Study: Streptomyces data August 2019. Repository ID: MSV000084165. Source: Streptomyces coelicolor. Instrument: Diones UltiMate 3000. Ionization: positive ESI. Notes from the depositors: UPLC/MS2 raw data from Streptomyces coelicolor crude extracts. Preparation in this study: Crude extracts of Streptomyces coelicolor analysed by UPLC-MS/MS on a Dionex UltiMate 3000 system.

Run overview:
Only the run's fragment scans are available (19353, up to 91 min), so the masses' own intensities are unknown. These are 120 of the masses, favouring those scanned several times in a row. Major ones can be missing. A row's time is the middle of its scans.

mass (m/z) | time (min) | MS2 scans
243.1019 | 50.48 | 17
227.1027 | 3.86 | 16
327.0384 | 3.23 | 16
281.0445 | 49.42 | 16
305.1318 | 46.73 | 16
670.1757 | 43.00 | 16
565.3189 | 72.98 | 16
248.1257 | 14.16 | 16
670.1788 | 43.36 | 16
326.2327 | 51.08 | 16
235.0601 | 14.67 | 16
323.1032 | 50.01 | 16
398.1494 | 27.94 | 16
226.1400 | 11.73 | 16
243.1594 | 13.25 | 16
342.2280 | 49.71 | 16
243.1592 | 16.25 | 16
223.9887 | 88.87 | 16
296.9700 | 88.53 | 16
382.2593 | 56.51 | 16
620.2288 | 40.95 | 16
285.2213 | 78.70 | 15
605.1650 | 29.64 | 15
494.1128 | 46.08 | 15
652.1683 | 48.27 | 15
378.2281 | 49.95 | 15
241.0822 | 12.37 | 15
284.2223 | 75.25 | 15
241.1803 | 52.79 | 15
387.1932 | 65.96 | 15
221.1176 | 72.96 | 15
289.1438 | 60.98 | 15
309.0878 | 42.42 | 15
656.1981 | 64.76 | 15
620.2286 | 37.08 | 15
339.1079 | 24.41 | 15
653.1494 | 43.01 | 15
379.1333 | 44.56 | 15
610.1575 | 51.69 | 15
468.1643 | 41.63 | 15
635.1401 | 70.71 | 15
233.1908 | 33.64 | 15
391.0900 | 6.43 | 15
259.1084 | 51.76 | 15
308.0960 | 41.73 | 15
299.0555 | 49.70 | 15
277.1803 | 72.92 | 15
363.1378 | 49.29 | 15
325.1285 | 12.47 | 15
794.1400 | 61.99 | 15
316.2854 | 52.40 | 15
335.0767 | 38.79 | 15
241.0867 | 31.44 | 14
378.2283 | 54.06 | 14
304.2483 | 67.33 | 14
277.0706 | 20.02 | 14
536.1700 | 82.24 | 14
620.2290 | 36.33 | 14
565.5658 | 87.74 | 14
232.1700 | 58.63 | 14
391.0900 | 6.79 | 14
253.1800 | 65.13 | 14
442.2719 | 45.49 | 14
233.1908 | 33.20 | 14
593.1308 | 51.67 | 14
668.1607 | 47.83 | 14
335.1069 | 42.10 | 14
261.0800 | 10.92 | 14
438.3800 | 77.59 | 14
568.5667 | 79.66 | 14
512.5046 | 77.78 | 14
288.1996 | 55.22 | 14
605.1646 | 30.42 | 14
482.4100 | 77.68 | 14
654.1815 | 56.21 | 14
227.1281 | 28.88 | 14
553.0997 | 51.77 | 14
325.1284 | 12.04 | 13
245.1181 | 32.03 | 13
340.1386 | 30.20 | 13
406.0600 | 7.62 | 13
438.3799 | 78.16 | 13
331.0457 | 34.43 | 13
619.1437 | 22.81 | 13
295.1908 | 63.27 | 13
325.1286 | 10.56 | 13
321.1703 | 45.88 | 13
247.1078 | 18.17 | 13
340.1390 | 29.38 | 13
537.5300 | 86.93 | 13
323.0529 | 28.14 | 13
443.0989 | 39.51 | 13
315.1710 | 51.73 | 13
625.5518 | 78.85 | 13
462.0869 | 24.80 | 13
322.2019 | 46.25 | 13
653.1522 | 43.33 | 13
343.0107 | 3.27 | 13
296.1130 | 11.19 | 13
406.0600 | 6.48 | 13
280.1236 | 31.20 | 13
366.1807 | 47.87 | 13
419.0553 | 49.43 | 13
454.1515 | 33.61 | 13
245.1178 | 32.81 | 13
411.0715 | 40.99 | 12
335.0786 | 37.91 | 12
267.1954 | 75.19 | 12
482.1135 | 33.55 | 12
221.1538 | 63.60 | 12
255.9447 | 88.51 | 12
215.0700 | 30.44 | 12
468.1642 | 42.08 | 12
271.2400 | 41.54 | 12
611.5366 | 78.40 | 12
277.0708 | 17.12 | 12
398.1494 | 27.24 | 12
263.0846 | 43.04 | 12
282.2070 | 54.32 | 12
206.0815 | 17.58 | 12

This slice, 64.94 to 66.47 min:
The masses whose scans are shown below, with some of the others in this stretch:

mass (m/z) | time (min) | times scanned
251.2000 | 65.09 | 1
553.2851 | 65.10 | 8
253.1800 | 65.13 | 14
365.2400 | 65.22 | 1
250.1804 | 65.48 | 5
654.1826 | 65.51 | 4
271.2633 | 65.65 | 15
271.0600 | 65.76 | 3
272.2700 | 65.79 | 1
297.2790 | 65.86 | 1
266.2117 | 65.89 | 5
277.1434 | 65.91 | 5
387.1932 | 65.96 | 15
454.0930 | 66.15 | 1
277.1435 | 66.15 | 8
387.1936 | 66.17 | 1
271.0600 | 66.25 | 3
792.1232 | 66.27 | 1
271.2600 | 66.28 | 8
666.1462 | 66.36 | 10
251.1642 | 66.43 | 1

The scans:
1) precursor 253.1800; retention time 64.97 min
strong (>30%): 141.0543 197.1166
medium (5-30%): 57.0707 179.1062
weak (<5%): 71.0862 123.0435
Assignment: Ion C15H25O3+, likely [M+H]+ of C15H24O3; structure open.
Possible structures for C15H24O3 [M+H]+ (probability):
- 5,7-ditert-butyl-8-oxabicyclo[3.2.1]octane-3,6-dione, CC(C)(C)C1C(=O)C2(C(C)(C)C)CC(=O)CC1O2: 9%
- CC(C)(C)CC(=O)C=CC=CC(=O)OC(C)(C)C (in silico): 4%
- something else: 87%
Peaks:
- 57.0707 = C4H9+
- 123.0435 = C7H7O2+
- 141.0543 = C7H9O3+
- 179.1062 = C11H15O2+
- 197.1166 = C11H17O3+

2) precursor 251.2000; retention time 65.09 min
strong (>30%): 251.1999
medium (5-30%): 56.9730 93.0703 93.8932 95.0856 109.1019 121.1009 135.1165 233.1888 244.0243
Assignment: Composition C16H27O2+; not identified further.
Peaks:
- 93.0703 = C7H9+
- 95.0856 = C7H11+
- 109.1019 = C8H13+
- 121.1009 = C9H13+
- 135.1165 = C10H15+
- 233.1888 = C16H25O+
- 251.1999 = precursor

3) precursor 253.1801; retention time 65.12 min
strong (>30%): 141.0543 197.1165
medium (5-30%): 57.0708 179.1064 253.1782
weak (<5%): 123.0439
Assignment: Ion C15H25O3+, likely [M+H]+ of C15H24O3; structure open.
Possible structures for C15H24O3 [M+H]+ (probability):
- 5,7-ditert-butyl-8-oxabicyclo[3.2.1]octane-3,6-dione, CC(C)(C)C1C(=O)C2(C(C)(C)C)CC(=O)CC1O2: 9%
- CC(C)(C)CC(=O)C=CC=CC(=O)OC(C)(C)C (in silico): 4%
- something else: 87%
Peaks:
- 57.0708 = C4H9+
- 141.0543 = C7H9O3+
- 179.1064 = C11H15O2+
- 197.1165 = C11H17O3+
- 253.1782 = precursor

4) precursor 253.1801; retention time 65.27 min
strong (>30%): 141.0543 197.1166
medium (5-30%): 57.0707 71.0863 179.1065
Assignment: Ion C15H25O3+, likely [M+H]+ of C15H24O3; structure open.
Peaks:
- 57.0707 = C4H9+
- 71.0863 = C5H11+
- 141.0543 = C7H9O3+
- 179.1065 = C11H15O2+
- 197.1166 = C11H17O3+

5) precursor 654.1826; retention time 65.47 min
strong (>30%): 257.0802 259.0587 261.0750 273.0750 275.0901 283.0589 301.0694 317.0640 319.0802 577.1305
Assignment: Tentative composition C32H32NO14+.
Peaks:
- 257.0802 = C15H13O4+
- 259.0587 = C14H11O5+
- 261.0750 = C14H13O5+
- 273.0750 = C15H13O5+
- 275.0901 = C15H15O5+
- 283.0589 = C16H11O5+
- 301.0694 = C16H13O6+
- 317.0640 = C16H13O7+
- 319.0802 = C16H15O7+
- 577.1305 = C30H25O12+

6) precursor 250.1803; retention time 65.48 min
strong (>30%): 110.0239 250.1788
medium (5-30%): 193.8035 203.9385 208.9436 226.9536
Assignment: By mass alone: 110.0239 C5H4NO2+. Ranked ion formulas (unconfirmed): C15H24NO2+ 0.33. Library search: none.

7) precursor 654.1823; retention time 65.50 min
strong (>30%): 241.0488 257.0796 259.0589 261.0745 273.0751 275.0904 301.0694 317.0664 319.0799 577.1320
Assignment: Tentative composition C32H32NO14+.
Peaks:
- 241.0488 = C14H9O4+
- 257.0796 = C15H13O4+
- 259.0589 = C14H11O5+
- 261.0745 = C14H13O5+
- 273.0751 = C15H13O5+
- 275.0904 = C15H15O5+
- 301.0694 = C16H13O6+
- 317.0664 = C16H13O7+
- 319.0799 = C16H15O7+
- 577.1320 = C30H25O12+

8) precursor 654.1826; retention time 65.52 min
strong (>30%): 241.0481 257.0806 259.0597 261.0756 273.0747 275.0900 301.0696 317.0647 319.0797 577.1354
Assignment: Tentative composition C32H32NO14+.
Peaks:
- 241.0481 = C14H9O4+
- 257.0806 = C15H13O4+
- 259.0597 = C14H11O5+
- 261.0756 = C14H13O5+
- 273.0747 = C15H13O5+
- 275.0900 = C15H15O5+
- 301.0696 = C16H13O6+
- 317.0647 = C16H13O7+
- 319.0797 = C16H15O7+
- 577.1354 = C30H25O12+

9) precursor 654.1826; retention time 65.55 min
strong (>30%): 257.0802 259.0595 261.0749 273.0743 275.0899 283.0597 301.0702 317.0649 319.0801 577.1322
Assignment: Tentative composition C32H32NO14+.
Peaks:
- 257.0802 = C15H13O4+
- 259.0595 = C14H11O5+
- 261.0749 = C14H13O5+
- 273.0743 = C15H13O5+
- 275.0899 = C15H15O5+
- 283.0597 = C16H11O5+
- 301.0702 = C16H13O6+
- 317.0649 = C16H13O7+
- 319.0801 = C16H15O7+
- 577.1322 = C30H25O12+

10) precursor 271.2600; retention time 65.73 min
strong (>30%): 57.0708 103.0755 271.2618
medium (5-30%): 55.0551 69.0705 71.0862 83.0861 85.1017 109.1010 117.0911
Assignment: By mass alone: 71.0862 C5H11+, 69.0705 C5H9+. No formula scored well. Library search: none.

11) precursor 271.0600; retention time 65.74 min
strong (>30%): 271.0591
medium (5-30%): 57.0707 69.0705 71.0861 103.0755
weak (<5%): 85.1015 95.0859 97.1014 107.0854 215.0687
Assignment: By mass alone: 103.0755 C5H11O2+, 85.1015 C6H13+, 71.0861 C5H11+, 69.0705 C5H9+, 57.0707 C4H9+. No formula scored well. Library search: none.

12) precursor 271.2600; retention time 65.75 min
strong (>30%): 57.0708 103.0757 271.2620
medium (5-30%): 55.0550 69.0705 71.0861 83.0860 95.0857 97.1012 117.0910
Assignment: By mass alone: 71.0861 C5H11+, 69.0705 C5H9+, 55.0550 C4H7+. No formula scored well. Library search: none.

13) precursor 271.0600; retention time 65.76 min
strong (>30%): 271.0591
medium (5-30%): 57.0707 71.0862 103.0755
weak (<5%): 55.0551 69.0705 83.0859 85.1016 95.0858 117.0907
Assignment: By mass alone: 103.0755 C5H11O2+, 85.1016 C6H13+, 83.0859 C6H11+, 71.0862 C5H11+, 69.0705 C5H9+, 57.0707 C4H9+. Ranked ion formulas (unconfirmed): C7H15N2O7S+ 0.10. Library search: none.

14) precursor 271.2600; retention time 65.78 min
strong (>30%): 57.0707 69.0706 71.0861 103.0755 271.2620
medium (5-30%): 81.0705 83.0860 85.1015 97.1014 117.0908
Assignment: By mass alone: 71.0861 C5H11+, 69.0706 C5H9+. No formula scored well. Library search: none.

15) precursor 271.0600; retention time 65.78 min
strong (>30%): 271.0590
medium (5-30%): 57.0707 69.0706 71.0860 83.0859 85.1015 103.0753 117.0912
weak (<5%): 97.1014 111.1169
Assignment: By mass alone: 117.0912 C6H13O2+, 103.0753 C5H11O2+, 85.1015 C6H13+, 83.0859 C6H11+, 71.0860 C5H11+, 69.0706 C5H9+, 57.0707 C4H9+. No formula scored well. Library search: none.

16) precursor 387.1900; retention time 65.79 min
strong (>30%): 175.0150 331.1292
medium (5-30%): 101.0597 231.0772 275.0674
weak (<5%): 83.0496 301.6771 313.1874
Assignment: Tentative composition C21H27N2O5+. A better scan would help confirm this.
Peaks:
- 83.0496 = C5H7O+
- 101.0597 = C5H9O2+
- 231.0772 = C12H11N2O3+
- 331.1292 = C17H19N2O5+

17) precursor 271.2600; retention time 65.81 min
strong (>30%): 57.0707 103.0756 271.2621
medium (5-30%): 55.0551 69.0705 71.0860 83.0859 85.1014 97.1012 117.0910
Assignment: By mass alone: 71.0860 C5H11+, 69.0705 C5H9+, 55.0551 C4H7+. No formula scored well. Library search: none.

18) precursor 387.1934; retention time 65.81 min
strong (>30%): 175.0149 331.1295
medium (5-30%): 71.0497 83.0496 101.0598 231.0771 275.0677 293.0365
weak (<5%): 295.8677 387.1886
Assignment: Neutral losses: C4H8 to 331.1295. Ranked ion formulas (unconfirmed): C19H32O6P+ 0.50; C24H28NaO3+ 0.08. Top candidate: [M+H]+ of C19H31O6P. If C19H32O6P+: peaks explained: 331.1295 C15H24O6P+, 275.0677 C11H16O6P+, 231.0771 C10H16O4P+, 175.0149 C6H8O4P+, 101.0598 C5H9O2+, 83.0496 C5H7O+, 71.0497 C4H7O+. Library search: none.

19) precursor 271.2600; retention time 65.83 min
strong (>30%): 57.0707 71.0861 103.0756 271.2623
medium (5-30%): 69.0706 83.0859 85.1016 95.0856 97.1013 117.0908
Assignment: By mass alone: 71.0861 C5H11+, 69.0706 C5H9+. No formula scored well. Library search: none.

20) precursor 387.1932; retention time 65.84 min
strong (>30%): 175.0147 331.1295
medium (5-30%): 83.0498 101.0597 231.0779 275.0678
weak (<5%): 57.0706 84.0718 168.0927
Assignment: Tentative composition C21H27N2O5+.
Peaks:
- 83.0498 = C5H7O+
- 101.0597 = C5H9O2+
- 331.1295 = C17H19N2O5+

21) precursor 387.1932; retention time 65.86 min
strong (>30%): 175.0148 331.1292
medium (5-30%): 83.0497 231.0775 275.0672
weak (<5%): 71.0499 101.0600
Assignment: Tentative composition C21H27N2O5+.
Peaks:
- 83.0497 = C5H7O+
- 275.0672 = C13H11N2O5+
- 331.1292 = C17H19N2O5+

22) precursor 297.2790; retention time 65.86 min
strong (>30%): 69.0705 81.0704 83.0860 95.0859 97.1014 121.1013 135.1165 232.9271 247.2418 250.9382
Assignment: Composition C19H37O2+; not identified further.
Peaks:
- 69.0705 = C5H9+
- 81.0704 = C6H9+
- 83.0860 = C6H11+
- 95.0859 = C7H11+
- 97.1014 = C7H13+
- 121.1013 = C9H13+
- 135.1165 = C10H15+
- 247.2418 = C18H31+

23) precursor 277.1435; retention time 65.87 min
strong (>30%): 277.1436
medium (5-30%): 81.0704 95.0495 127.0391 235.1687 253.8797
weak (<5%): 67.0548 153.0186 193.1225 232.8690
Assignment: Tentative composition C16H21O4+.

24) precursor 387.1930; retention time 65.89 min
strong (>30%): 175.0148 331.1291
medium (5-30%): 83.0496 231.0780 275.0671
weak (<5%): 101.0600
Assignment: Tentative composition C21H27N2O5+.
Peaks:
- 83.0496 = C5H7O+
- 275.0671 = C13H11N2O5+
- 331.1291 = C17H19N2O5+

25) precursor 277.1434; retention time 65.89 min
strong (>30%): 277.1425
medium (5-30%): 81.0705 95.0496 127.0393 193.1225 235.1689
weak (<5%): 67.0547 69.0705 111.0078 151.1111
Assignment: Tentative composition C16H21O4+.
Peaks:
- 67.0547 = C5H7+
- 69.0705 = C5H9+
- 81.0705 = C6H9+
- 95.0496 = C6H7O+
- 111.0078 = C5H3O3+
- 127.0393 = C6H7O3+
- 151.1111 = C10H15O+
- 193.1225 = C12H17O2+
- 277.1425 = precursor

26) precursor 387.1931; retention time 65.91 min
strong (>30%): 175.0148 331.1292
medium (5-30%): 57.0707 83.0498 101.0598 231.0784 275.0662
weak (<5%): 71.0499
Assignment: Tentative composition C21H27N2O5+.
Peaks:
- 57.0707 = C4H9+
- 83.0498 = C5H7O+
- 101.0598 = C5H9O2+
- 275.0662 = C13H11N2O5+
- 331.1292 = C17H19N2O5+

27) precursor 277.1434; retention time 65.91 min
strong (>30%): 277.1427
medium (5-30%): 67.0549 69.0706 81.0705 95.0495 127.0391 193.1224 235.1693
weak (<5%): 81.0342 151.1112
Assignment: Ion C16H21O4+, likely [M+H]+ of C16H20O4; structure open. Likely class: Pyrans.
Possible structures for C16H20O4 [M+H]+ (probability):
- CCCCCC=CC=CC(=O)Cc1cc(O)cc(=O)o1 (in silico): 20%
- something else: 80%
Peaks:
- 67.0549 = C5H7+
- 69.0706 = C5H9+
- 81.0342 = C5H5O+
- 81.0705 = C6H9+
- 95.0495 = C6H7O+
- 127.0391 = C6H7O3+
- 151.1112 = C10H15O+
- 193.1224 = C12H17O2+
- 277.1427 = precursor

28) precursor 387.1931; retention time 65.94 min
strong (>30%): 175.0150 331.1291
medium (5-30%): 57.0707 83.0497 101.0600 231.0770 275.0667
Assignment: Tentative composition C21H27N2O5+.
Peaks:
- 57.0707 = C4H9+
- 83.0497 = C5H7O+
- 101.0600 = C5H9O2+
- 231.0770 = C12H11N2O3+
- 275.0667 = C13H11N2O5+
- 331.1291 = C17H19N2O5+

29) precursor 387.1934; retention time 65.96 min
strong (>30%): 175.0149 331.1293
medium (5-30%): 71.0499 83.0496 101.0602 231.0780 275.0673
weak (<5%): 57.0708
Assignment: Tentative composition C21H27N2O5+.
Peaks:
- 71.0499 = C4H7O+
- 83.0496 = C5H7O+
- 101.0602 = C5H9O2+
- 275.0673 = C13H11N2O5+
- 331.1293 = C17H19N2O5+

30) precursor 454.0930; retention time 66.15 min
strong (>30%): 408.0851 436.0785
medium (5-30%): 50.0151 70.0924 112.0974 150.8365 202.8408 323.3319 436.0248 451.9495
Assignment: Neutral losses: CH2O2 to 408.0851. Ranked ion formulas (unconfirmed): C26H16NO7+ 0.81. Top candidate: [M+H]+ of C26H15NO7. If C26H16NO7+: assigned product ions: 436.0785 C26H14NO6+, 408.0851 C25H14NO5+. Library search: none.

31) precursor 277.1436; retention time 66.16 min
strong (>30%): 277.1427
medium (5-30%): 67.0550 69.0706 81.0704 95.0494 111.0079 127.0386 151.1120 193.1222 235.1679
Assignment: Ion C16H21O4+, likely [M+H]+ of C16H20O4; structure open.
Possible structures for C16H20O4 [M+H]+ (probability):
- CCCCCC=CC=CC(=O)Cc1cc(O)cc(=O)o1 (in silico): 20%
- something else: 80%
Peaks:
- 67.0550 = C5H7+
- 69.0706 = C5H9+
- 81.0704 = C6H9+
- 95.0494 = C6H7O+
- 111.0079 = C5H3O3+
- 127.0386 = C6H7O3+
- 151.1120 = C10H15O+
- 193.1222 = C12H17O2+
- 277.1427 = precursor

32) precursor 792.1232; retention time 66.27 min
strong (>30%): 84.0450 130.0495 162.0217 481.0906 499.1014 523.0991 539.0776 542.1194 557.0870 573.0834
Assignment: By mass alone: 130.0495 C5H8NO3+, 84.0450 C4H6NO+. No formula scored well. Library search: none.

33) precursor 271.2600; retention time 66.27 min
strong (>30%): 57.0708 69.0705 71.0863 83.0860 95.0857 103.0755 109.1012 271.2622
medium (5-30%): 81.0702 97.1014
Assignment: By mass alone: 71.0863 C5H11+, 69.0705 C5H9+. No formula scored well. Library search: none.

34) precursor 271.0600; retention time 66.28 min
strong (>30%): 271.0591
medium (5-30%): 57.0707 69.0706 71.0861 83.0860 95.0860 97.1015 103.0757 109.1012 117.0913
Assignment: By mass alone: 117.0913 C6H13O2+, 103.0757 C5H11O2+, 83.0860 C6H11+, 71.0861 C5H11+, 69.0706 C5H9+, 57.0707 C4H9+. No formula scored well. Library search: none.

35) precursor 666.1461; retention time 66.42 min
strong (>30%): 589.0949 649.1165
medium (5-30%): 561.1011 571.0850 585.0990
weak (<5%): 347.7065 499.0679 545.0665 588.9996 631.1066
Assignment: Ion C32H28NO15+, likely [M+NH4]+ of C32H24O15; structure open.
Peaks:
- 561.1011 = C29H21O12+
- 571.0850 = C30H19O12+
- 585.0990 = C31H21O12+
- 589.0949 = C30H21O13+
- 631.1066 = C32H23O14+
- 649.1165 = C32H25O15+

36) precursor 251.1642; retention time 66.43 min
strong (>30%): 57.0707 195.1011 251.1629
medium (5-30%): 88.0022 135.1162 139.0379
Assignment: [M+H]+ of C15H22O3; best candidate, uncertain: 3,5-Di-Tert-Butyl-4-Hydroxybenzoic Acid, CC(C)(C)c1cc(C(=O)O)cc(C(C)(C)C)c1O. Likely class: Benzene and substituted derivatives.
Possible structures for C15H22O3 [M+H]+ (probability):
- 3,5-Di-Tert-Butyl-4-Hydroxybenzoic Acid, CC(C)(C)c1cc(C(=O)O)cc(C(C)(C)C)c1O: 55%
- something else: 45%
Peaks:
- 57.0707 = C4H9+
- 135.1162 = C10H15+
- 139.0379 = C7H7O3+
- 195.1011 = C11H15O3+
- 251.1629 = precursor

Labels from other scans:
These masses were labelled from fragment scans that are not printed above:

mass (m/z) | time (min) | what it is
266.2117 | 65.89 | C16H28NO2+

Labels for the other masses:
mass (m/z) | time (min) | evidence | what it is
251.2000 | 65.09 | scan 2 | C16H27O2+
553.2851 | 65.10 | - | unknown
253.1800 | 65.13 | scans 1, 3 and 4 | probably C15H24O3 [M+H]+
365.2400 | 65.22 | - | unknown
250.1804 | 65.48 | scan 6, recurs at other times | unknown (perhaps background, or a peak's tail)
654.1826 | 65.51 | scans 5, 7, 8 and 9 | tentatively C32H32NO14+
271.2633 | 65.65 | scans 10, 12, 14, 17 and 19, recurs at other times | unknown (perhaps background, or a peak's tail)
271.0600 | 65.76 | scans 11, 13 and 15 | unknown
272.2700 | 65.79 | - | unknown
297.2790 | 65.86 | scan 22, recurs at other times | C19H37O2+ (perhaps background, or a peak's tail)
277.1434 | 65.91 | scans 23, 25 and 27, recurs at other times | probably C16H20O4 [M+H]+ (perhaps background, or a peak's tail)
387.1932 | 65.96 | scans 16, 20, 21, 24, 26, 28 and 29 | tentatively C21H27N2O5+
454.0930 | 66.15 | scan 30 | unknown
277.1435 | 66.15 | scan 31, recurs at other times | probably C16H20O4 [M+H]+ (perhaps background, or a peak's tail)
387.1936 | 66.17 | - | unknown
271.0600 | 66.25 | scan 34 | unknown
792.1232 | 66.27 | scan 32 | unknown
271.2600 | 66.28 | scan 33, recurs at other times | unknown (perhaps background, or a peak's tail)
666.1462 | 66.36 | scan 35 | probably C32H24O15 [M+NH4]+
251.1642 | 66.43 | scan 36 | tentatively 3,5-Di-Tert-Butyl-4-Hydroxybenzoic Acid, C15H22O3 [M+H]+, usually a lab contaminant